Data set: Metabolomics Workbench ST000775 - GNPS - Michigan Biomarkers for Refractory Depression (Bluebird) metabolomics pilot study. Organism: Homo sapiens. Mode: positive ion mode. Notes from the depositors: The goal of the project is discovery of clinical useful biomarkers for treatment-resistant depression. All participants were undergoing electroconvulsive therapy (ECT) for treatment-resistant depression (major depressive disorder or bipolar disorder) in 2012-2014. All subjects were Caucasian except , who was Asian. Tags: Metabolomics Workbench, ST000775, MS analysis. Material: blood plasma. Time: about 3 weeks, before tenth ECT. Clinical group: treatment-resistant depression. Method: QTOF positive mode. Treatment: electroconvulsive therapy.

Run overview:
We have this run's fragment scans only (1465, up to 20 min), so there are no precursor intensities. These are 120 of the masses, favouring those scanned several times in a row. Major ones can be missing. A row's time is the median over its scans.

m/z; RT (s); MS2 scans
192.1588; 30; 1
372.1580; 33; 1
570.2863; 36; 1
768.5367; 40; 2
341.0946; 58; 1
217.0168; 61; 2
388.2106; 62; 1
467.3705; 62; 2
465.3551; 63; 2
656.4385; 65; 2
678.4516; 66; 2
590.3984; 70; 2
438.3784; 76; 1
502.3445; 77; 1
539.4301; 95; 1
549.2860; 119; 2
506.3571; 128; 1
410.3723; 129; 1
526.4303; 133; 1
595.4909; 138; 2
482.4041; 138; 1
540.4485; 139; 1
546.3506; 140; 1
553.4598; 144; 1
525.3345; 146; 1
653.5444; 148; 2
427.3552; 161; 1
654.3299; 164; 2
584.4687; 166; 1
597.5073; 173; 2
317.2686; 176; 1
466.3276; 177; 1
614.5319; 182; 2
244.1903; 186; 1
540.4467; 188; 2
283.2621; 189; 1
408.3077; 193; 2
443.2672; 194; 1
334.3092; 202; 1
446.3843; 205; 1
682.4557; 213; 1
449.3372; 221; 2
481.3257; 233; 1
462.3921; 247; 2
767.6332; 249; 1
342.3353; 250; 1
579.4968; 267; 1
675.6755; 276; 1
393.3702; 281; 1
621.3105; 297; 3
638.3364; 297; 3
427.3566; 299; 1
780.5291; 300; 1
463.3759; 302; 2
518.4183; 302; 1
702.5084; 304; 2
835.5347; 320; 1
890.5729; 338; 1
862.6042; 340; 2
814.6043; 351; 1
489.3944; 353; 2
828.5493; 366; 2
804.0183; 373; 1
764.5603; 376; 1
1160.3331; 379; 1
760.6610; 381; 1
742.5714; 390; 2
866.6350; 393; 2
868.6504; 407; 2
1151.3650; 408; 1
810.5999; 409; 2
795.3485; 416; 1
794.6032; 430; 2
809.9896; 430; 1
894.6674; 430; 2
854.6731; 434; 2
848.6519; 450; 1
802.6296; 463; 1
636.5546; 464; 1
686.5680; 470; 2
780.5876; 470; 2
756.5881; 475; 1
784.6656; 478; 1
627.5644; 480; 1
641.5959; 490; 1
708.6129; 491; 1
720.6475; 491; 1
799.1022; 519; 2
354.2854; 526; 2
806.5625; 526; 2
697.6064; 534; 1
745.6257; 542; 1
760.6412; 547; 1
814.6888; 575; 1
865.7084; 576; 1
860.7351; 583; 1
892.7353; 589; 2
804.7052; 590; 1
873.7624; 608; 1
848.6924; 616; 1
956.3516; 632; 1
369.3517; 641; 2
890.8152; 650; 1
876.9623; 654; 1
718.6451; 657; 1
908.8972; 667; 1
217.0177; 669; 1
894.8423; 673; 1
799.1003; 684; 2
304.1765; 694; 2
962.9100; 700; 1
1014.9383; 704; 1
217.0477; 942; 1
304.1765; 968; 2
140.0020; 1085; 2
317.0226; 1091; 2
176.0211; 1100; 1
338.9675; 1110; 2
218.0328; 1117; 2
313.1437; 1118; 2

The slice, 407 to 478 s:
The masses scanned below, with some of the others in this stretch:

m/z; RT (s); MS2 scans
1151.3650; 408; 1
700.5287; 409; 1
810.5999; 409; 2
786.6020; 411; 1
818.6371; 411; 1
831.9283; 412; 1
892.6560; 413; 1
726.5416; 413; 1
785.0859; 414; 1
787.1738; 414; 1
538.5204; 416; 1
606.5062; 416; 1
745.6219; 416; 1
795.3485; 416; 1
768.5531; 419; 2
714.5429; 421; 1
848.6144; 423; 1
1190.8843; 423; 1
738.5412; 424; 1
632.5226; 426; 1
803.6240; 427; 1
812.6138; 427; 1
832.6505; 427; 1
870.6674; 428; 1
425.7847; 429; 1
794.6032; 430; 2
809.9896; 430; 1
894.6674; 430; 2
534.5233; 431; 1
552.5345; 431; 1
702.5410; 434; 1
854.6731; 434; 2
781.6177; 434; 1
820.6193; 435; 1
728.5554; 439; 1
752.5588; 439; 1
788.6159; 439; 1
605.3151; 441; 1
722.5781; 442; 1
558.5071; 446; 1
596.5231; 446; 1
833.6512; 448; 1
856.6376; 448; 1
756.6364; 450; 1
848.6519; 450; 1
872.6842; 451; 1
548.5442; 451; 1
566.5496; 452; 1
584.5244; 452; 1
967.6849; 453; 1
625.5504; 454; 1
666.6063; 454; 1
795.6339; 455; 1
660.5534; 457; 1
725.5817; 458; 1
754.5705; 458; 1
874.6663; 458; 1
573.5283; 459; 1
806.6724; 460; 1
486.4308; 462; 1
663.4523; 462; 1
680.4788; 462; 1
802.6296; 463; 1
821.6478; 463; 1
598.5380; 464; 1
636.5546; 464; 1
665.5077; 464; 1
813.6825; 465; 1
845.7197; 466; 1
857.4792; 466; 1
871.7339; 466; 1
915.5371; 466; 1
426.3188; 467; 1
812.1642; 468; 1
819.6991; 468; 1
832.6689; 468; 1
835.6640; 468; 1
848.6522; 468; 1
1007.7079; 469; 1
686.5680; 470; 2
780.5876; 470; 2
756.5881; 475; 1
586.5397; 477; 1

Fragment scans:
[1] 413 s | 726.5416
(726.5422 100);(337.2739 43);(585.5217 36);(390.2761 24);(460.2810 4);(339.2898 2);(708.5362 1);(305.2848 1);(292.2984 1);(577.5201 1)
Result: [M+H]+ of PE O-36:4, C41H76NO7P.
Fragment ions:
- m/z 337.2739 C21H37O3+
- m/z 339.2898 C21H39O3+
- m/z 390.2761 C20H41NO4P+
- m/z 460.2810 C23H43NO6P+
- m/z 726.5422 C41H77NO7P+ precursor

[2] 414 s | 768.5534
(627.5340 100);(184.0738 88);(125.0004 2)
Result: The ion is C43H79NO8P+.
Fragment ions:
- m/z 184.0738 C5H15NO4P+
- m/z 627.5340 C41H71O4+

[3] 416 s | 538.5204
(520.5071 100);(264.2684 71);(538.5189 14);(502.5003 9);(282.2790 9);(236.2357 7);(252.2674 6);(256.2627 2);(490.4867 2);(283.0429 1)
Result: Fragments are those of a ceramide. Mass fits Cer 18:1;O2/16:0, C34H67NO3, as [M+H]+.
Fragment ions:
- m/z 264.2684 C18H34N+
- m/z 282.2790 C18H36NO+
- m/z 502.5003 C34H64NO+ loss of 2 H2O
- m/z 520.5071 C34H66NO2+ loss of H2O
- m/z 538.5189 C34H68NO3+ precursor

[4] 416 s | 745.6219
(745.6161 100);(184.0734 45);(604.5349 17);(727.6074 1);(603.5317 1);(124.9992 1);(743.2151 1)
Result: Fragments are those of a sphingomyelin. Mass fits SM 37:1;O2, C42H85N2O6P, as [M+H]+. Only the total of carbons and double bonds is known.
Fragment ions:
- m/z 184.0734 C5H15NO4P+
- m/z 745.6161 C42H86N2O6P+ precursor

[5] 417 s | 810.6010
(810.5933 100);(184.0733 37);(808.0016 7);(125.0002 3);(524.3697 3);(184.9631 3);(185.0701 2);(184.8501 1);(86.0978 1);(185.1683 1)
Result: PC 38:4, C46H84NO8P, [M+H]+; phosphatidylcholine by its class-specific fragments.
Fragment ions:
- m/z 125.0002 C2H6O4P+
- m/z 184.0733 C5H15NO4P+
- m/z 524.3697 C26H55NO7P+

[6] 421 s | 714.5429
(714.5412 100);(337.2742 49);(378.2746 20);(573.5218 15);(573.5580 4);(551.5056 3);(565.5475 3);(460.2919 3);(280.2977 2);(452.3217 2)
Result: The ion is C40H77NO7P+.
Fragment ions:
- m/z 337.2742 C21H37O3+
- m/z 551.5056 C35H67O4+
- m/z 573.5218 C38H69O3+
- m/z 714.5412 C40H77NO7P+ precursor

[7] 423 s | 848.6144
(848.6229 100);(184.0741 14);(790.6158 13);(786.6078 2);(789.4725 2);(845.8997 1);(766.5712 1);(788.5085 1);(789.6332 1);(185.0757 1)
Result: Precursor ion composition C49H87NO8P+; no structure assigned.
Fragment ions:
- m/z 184.0741 C5H15NO4P+
- m/z 766.5712 C44H81NO7P+ loss of C5H6O
- m/z 848.6229 C49H87NO8P+ precursor

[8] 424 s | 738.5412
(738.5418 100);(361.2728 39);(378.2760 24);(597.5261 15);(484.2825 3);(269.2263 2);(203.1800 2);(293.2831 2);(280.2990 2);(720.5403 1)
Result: Likely formula C42H76NO7P ([M+H]+, ion C42H77NO7P+). Likely class: Glycerophospholipids.
Fragment ions:
- m/z 203.1800 C15H23+
- m/z 269.2263 C20H29+
- m/z 293.2831 C20H37O+
- m/z 361.2728 C23H37O3+
- m/z 378.2760 C19H41NO4P+
- m/z 484.2825 C25H43NO6P+
- m/z 597.5261 C40H69O3+
- m/z 738.5418 C42H77NO7P+ precursor

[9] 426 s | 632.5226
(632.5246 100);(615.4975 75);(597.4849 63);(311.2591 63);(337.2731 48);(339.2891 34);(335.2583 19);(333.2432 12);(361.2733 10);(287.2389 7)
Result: Level 3: DG 36:5 | C39H66O5 | [M+NH4]+.
Fragment ions:
- m/z 287.2389 C20H31O+
- m/z 311.2591 C19H35O3+
- m/z 333.2432 C21H33O3+
- m/z 335.2583 C21H35O3+
- m/z 337.2731 C21H37O3+
- m/z 339.2891 C21H39O3+
- m/z 361.2733 C23H37O3+
- m/z 615.4975 C39H67O5+ loss of NH3
- m/z 632.5246 C39H70NO5+ precursor

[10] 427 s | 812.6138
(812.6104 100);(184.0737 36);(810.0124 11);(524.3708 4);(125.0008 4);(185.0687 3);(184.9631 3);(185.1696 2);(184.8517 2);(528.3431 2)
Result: [M+H]+ of PC 38:3, C46H86NO8P (rule-based lipid annotation).
Fragment ions:
- m/z 125.0008 C2H6O4P+
- m/z 184.0737 C5H15NO4P+
- m/z 524.3708 C26H55NO7P+
- m/z 528.3431 C28H51NO6P+
- m/z 812.6104 C46H87NO8P+ precursor

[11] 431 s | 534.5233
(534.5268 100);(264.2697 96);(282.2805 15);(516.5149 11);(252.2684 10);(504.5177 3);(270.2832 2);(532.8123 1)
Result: The ion is C35H68NO2+. Likely class: Sphingolipids.
Fragment ions:
- m/z 252.2684 C17H34N+
- m/z 264.2697 C18H34N+
- m/z 282.2805 C18H36NO+
- m/z 516.5149 C35H66NO+ loss of H2O
- m/z 534.5268 C35H68NO2+ precursor

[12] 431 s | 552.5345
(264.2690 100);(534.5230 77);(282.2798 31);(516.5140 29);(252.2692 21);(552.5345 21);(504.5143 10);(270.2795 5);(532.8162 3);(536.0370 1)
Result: The fragments point to ceramide: Cer 18:1;O2/17:0, C35H69NO3, [M+H]+.
Fragment ions:
- m/z 252.2692 C17H34N+
- m/z 264.2690 C18H34N+
- m/z 270.2795 C17H36NO+
- m/z 282.2798 C18H36NO+
- m/z 504.5143 C34H66NO+ loss of CH4O2
- m/z 516.5140 C35H66NO+ loss of 2 H2O
- m/z 534.5230 C35H68NO2+ loss of H2O
- m/z 552.5345 C35H70NO3+ precursor

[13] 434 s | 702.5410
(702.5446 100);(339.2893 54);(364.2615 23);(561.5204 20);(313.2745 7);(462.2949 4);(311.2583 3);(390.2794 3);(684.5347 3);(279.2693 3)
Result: Likely formula C39H76NO7P ([M+H]+, ion C39H77NO7P+). Likely class: Glycerophospholipids.
Fragment ions:
- m/z 279.2693 C19H35O+
- m/z 311.2583 C19H35O3+
- m/z 313.2745 C19H37O3+
- m/z 339.2893 C21H39O3+
- m/z 364.2615 C18H39NO4P+
- m/z 390.2794 C20H41NO4P+
- m/z 684.5347 C39H75NO6P+ loss of H2O
- m/z 702.5446 C39H77NO7P+ precursor

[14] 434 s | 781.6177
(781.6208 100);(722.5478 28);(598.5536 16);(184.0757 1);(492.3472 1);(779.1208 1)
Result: Likely formula C43H87N2O6P ([M+Na]+, ion C43H87N2NaO6P+).
Fragment ions:
- m/z 184.0757 C12H10NO+
- m/z 722.5478 C40H78NNaO6P+ loss of C3H9N
- m/z 781.6208 C43H87N2NaO6P+ precursor

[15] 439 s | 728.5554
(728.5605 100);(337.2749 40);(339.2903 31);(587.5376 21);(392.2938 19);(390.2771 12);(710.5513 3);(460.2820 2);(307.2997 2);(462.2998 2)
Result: Likely formula C41H78NO7P ([M+H]+, ion C41H79NO7P+).
Fragment ions:
- m/z 307.2997 C21H39O+
- m/z 337.2749 C21H37O3+
- m/z 339.2903 C21H39O3+
- m/z 390.2771 C20H41NO4P+
- m/z 460.2820 C23H43NO6P+
- m/z 462.2998 C23H45NO6P+
- m/z 587.5376 C39H71O3+
- m/z 710.5513 C41H77NO6P+ loss of H2O
- m/z 728.5605 C41H79NO7P+ precursor

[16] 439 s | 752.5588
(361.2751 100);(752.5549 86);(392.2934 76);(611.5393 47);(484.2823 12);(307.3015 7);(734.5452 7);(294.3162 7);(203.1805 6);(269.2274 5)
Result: [M+H]+ of PE O-38:5, C43H78NO7P.
Fragment ions:
- m/z 203.1805 C15H23+
- m/z 269.2274 C20H29+
- m/z 294.3162 C20H40N+
- m/z 307.3015 C21H39O+
- m/z 361.2751 C23H37O3+
- m/z 484.2823 C25H43NO6P+
- m/z 611.5393 C41H71O3+
- m/z 734.5452 C43H77NO6P+ loss of H2O
- m/z 752.5549 C43H79NO7P+ precursor

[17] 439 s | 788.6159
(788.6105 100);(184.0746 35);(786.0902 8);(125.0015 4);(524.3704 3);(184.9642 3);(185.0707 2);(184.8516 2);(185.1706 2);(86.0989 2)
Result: PC 36:1, C44H86NO8P, [M+H]+; phosphatidylcholine by its class-specific fragments.
Fragment ions:
- m/z 184.0746 C5H15NO4P+
- m/z 524.3704 C26H55NO7P+
- m/z 788.6105 C44H87NO8P+ precursor

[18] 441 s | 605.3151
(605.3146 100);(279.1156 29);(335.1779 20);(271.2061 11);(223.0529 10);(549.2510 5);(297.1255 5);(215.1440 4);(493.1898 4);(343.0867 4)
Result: Level 3: C33H50O6P2 | [M+H]+ | Bis (2,4-di-tert-butylphenyl) pentaerythritol diphosphite or isomer | c1c(C(C)(C)C)ccc(OP2OCC3(COP(Oc4ccc(C(C)(C)C)cc4C(C)(C)C)OC3)CO2)c1C(C)(C)C.
Fragment ions:
- m/z 215.1440 C15H19O+
- m/z 223.0529 C11H12O3P+
- m/z 271.2061 C19H27O+
- m/z 605.3146 C33H51O6P2+ precursor

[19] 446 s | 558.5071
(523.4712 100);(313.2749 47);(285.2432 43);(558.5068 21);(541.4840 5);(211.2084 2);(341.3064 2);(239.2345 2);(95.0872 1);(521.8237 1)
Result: The fragments point to diacylglycerol: DG 14:0_16:0, C33H64O5, [M+NH4]+. The spectrum gives chain length, not branching or attachment site.
Fragment ions:
- m/z 285.2432 C17H33O3+
- m/z 313.2749 C19H37O3+
- m/z 523.4712 C33H63O4+ loss of H2O + NH3
- m/z 541.4840 C33H65O5+ loss of NH3
- m/z 558.5068 C33H68NO5+ precursor

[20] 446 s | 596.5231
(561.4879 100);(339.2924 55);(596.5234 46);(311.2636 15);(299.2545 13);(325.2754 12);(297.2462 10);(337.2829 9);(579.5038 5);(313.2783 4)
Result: The fragments point to diacylglycerol: DG 15:1_18:1, C36H66O5, [M+NH4]+.
Fragment ions:
- m/z 297.2462 C21H31N+•
- m/z 311.2636 C22H33N+•
- m/z 325.2754 C20H37O3+
- m/z 339.2924 C21H39O3+
- m/z 561.4879 C36H65O4+ loss of H2O + NH3
- m/z 579.5038 C36H67O5+ loss of NH3
- m/z 596.5234 C36H70NO5+ precursor

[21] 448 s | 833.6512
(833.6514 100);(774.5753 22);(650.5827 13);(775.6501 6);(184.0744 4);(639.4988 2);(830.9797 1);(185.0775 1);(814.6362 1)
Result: [M+Na]+ of SM 42:3;O2, C47H91N2O6P.
Fragment ions:
- m/z 774.5753 C44H82NNaO6P+ loss of C3H9N
- m/z 833.6514 C47H91N2NaO6P+ precursor

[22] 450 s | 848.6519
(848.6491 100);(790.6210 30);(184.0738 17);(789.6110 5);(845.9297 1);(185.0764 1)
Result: ether phosphatidylcholine; PC O-42:6; C50H90NO7P; [M+H]+.
Fragment ions:
- m/z 184.0738 C5H15NO4P+
- m/z 789.6110 C47H84NO6P+•
- m/z 790.6210 C48H87O6P+•
- m/z 848.6491 C50H91NO7P+ precursor

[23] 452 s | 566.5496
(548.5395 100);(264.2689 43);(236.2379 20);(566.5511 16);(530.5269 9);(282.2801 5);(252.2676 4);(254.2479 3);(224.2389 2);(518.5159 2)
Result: Level 3: Cer 36:1;O2 | C36H71NO3 | [M+H]+.
Fragment ions:
- m/z 236.2379 C16H30N+
- m/z 264.2689 C18H34N+
- m/z 282.2801 C18H36NO+
- m/z 548.5395 C36H70NO2+ loss of H2O
- m/z 566.5511 C36H72NO3+ precursor

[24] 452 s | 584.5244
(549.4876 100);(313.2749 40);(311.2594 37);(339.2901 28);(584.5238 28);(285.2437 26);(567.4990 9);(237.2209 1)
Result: Fragments are those of a diacylglycerol. Mass fits DG 32:1, C35H66O5, as [M+NH4]+.
Fragment ions:
- m/z 285.2437 C17H33O3+
- m/z 311.2594 C19H35O3+
- m/z 313.2749 C19H37O3+
- m/z 339.2901 C21H39O3+
- m/z 549.4876 C35H65O4+ loss of H2O + NH3
- m/z 567.4990 C35H67O5+ loss of NH3
- m/z 584.5238 C35H70NO5+ precursor

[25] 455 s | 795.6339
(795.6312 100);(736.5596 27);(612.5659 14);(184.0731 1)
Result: Likely formula C44H89N2O6P ([M+Na]+, ion C44H89N2NaO6P+). Likely class: Sphingolipids.
Fragment ions:
- m/z 736.5596 C41H80NNaO6P+ loss of C3H9N
- m/z 795.6312 C44H89N2NaO6P+ precursor

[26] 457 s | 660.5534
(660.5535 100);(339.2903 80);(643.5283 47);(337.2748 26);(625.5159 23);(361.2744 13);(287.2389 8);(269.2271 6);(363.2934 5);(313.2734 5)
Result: DG 38:5, C41H70O5, [M+NH4]+; diacylglycerol by its class-specific fragments.
Fragment ions:
- m/z 269.2271 C20H29+
- m/z 287.2389 C20H31O+
- m/z 313.2734 C19H37O3+
- m/z 337.2748 C21H37O3+
- m/z 339.2903 C21H39O3+
- m/z 361.2744 C23H37O3+
- m/z 643.5283 C41H71O5+ loss of NH3
- m/z 660.5535 C41H74NO5+ precursor

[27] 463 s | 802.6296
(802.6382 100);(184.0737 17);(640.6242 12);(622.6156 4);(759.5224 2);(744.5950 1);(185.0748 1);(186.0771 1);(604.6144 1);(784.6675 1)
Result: [M+H]+ of PC 37:1, C45H88NO8P (rule-based lipid annotation).
Fragment ions:
- m/z 184.0737 C5H15NO4P+
- m/z 622.6156 C40H80NO3+
- m/z 640.6242 C40H82NO4+
- m/z 744.5950 C42H83NO7P+ loss of C3H6O
- m/z 802.6382 C45H89NO8P+ precursor

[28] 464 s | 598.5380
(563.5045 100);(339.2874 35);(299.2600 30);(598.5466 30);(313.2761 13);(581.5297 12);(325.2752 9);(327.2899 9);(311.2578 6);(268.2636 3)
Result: Fragments are those of a diacylglycerol. Mass fits DG 33:1, C36H68O5, as [M+NH4]+.
Fragment ions:
- m/z 299.2600 C18H35O3+
- m/z 311.2578 C19H35O3+
- m/z 313.2761 C19H37O3+
- m/z 325.2752 C20H37O3+
- m/z 327.2899 C20H39O3+
- m/z 563.5045 C36H67O4+ loss of H2O + NH3
- m/z 598.5466 C36H72NO5+ precursor

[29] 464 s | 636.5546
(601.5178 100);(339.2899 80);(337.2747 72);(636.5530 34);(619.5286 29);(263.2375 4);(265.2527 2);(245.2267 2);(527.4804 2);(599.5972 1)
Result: diacylglycerol; DG 18:1_18:2; C39H70O5; [M+NH4]+.
Fragment ions:
- m/z 263.2375 C18H31O+
- m/z 337.2747 C21H37O3+
- m/z 339.2899 C21H39O3+
- m/z 601.5178 C39H69O4+ loss of H2O + NH3
- m/z 619.5286 C39H71O5+ loss of NH3
- m/z 636.5530 C39H74NO5+ precursor

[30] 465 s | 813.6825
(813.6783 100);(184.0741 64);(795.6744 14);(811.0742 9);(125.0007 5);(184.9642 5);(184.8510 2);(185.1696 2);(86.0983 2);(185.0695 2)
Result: SM 42:2;O2, C47H93N2O6P, [M+H]+; sphingomyelin by its class-specific fragments. Sum composition; the individual chains are not resolved.
Fragment ions:
- m/z 125.0007 C2H6O4P+
- m/z 184.0741 C5H15NO4P+
- m/z 795.6744 C47H92N2O5P+ loss of H2O
- m/z 813.6783 C47H94N2O6P+ precursor

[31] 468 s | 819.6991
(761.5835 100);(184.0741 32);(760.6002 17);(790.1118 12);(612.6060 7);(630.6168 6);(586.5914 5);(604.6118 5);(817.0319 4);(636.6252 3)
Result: Tentative composition C46H96N2O7P+.

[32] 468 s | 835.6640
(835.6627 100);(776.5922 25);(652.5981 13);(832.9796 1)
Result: Appears at about the same time as scan 30, and the two masses fit one molecule, C47H93N2O6P, as [M+H]+ there and [M+Na]+ here. [M+Na]+ of SM 42:2;O2, C47H93N2O6P.
Fragment ions:
- m/z 776.5922 C44H84NNaO6P+ loss of C3H9N
- m/z 835.6627 C47H93N2NaO6P+ precursor

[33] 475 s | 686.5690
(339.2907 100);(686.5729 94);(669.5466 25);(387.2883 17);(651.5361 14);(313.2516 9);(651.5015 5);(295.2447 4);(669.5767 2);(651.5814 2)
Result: Lipid: DG 18:1_22:5 (C43H72O5, [M+NH4]+). Double-bond positions are not determined.
Fragment ions:
- m/z 295.2447 C22H31+
- m/z 313.2516 C22H33O+
- m/z 339.2907 C21H39O3+
- m/z 387.2883 C25H39O3+
- m/z 651.5361 C43H71O4+ loss of H2O + NH3
- m/z 669.5466 C43H73O5+ loss of NH3
- m/z 686.5729 C43H76NO5+ precursor

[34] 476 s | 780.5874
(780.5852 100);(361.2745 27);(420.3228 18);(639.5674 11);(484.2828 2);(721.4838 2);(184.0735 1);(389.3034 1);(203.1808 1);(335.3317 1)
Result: Level 4: C45H83NO7P+.
Fragment ions:
- m/z 184.0735 C5H15NO4P+
- m/z 203.1808 C15H23+
- m/z 335.3317 C23H43O+
- m/z 361.2745 C23H37O3+
- m/z 389.3034 C25H41O3+
- m/z 420.3228 C22H47NO4P+
- m/z 484.2828 C25H43NO6P+
- m/z 780.5852 C45H83NO7P+ precursor

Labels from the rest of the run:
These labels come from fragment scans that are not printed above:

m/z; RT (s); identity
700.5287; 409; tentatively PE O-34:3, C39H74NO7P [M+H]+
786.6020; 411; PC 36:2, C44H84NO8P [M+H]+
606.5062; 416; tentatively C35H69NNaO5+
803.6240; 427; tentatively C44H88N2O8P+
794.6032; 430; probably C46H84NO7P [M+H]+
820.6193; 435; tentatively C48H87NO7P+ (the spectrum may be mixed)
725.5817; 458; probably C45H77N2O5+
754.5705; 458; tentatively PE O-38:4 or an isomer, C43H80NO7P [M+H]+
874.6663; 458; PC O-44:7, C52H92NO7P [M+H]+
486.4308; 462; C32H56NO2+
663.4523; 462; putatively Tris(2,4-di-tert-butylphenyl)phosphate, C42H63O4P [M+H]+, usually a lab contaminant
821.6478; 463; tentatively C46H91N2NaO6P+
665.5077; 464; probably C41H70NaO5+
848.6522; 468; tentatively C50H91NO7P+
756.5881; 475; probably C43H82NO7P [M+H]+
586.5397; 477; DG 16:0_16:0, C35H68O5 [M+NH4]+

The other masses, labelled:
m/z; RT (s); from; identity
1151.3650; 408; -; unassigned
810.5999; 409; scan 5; PC 38:4, C46H84NO8P [M+H]+
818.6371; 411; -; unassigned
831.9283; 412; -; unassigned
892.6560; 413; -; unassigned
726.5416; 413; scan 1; PE O-36:4, C41H76NO7P [M+H]+
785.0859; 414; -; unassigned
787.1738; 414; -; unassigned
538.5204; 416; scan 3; Cer 18:1;O2/16:0, C34H67NO3 [M+H]+
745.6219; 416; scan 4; SM 37:1;O2, C42H85N2O6P [M+H]+
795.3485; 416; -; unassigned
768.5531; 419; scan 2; C43H79NO8P+
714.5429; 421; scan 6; C40H77NO7P+
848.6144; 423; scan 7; C49H87NO8P+
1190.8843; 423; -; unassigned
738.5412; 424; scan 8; probably C42H76NO7P [M+H]+
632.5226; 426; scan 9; DG 36:5, C39H66O5 [M+NH4]+
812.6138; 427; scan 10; PC 38:3, C46H86NO8P [M+H]+
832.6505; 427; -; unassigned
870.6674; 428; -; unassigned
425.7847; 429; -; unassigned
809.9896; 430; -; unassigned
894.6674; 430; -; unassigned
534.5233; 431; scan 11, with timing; probably [M+H-H2O]+ of the molecule that gives 552.5345 (Cer 18:1;O2/17:0)
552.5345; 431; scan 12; Cer 18:1;O2/17:0, C35H69NO3 [M+H]+
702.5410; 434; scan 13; probably C39H76NO7P [M+H]+
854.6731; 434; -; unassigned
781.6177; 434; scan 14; probably C43H87N2O6P [M+Na]+
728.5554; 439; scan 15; probably C41H78NO7P [M+H]+
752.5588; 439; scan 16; PE O-38:5, C43H78NO7P [M+H]+
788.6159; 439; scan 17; PC 36:1, C44H86NO8P [M+H]+
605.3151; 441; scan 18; tentatively Bis (2,4-di-tert-butylphenyl) pentaerythritol diphosphite or an isomer, C33H50O6P2 [M+H]+, usually a lab contaminant
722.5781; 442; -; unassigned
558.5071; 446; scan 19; DG 14:0_16:0, C33H64O5 [M+NH4]+
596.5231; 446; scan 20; DG 15:1_18:1, C36H66O5 [M+NH4]+
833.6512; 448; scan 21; SM 42:3;O2, C47H91N2O6P [M+Na]+
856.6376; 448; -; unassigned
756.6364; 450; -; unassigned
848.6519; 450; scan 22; PC O-42:6, C50H90NO7P [M+H]+
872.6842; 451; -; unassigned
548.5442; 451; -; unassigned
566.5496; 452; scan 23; Cer 36:1;O2, C36H71NO3 [M+H]+
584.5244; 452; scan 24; DG 32:1, C35H66O5 [M+NH4]+
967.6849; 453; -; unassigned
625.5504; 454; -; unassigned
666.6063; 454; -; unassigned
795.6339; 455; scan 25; probably C44H89N2O6P [M+Na]+
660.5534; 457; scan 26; DG 38:5, C41H70O5 [M+NH4]+
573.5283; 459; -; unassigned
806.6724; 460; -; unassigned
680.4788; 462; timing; probably [M+NH4]+ of the molecule that gives 663.4523 (putatively Tris(2,4-di-tert-butylphenyl)phosphate), usually a lab contaminant
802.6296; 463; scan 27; PC 37:1, C45H88NO8P [M+H]+
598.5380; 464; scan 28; DG 33:1, C36H68O5 [M+NH4]+
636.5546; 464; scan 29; DG 18:1_18:2, C39H70O5 [M+NH4]+
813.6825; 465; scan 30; SM 42:2;O2, C47H93N2O6P [M+H]+
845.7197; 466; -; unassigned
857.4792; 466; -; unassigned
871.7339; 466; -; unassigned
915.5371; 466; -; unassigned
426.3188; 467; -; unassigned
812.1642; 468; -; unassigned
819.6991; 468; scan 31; tentatively C46H96N2O7P+
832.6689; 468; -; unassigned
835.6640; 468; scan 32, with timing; probably [M+Na]+ of the molecule that gives 813.6825 (SM 42:2;O2)
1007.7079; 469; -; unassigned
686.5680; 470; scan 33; DG 18:1_22:5, C43H72O5 [M+NH4]+
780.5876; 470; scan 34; C45H83NO7P+

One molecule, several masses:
- At 431 s, 2 masses probably come from one molecule, Cer 18:1;O2/17:0 (C35H69NO3): 552.5345 [M+H]+ and 534.5233 [M+H-H2O]+.
- At 462 s, 2 masses probably come from one molecule, putatively Tris(2,4-di-tert-butylphenyl)phosphate (C42H63O4P), usually a lab contaminant: 663.4523 [M+H]+ and 680.4788 [M+NH4]+.
- At 465 s, 2 masses probably come from one molecule, SM 42:2;O2 (C47H93N2O6P): 813.6825 [M+H]+ and 835.6640 [M+Na]+.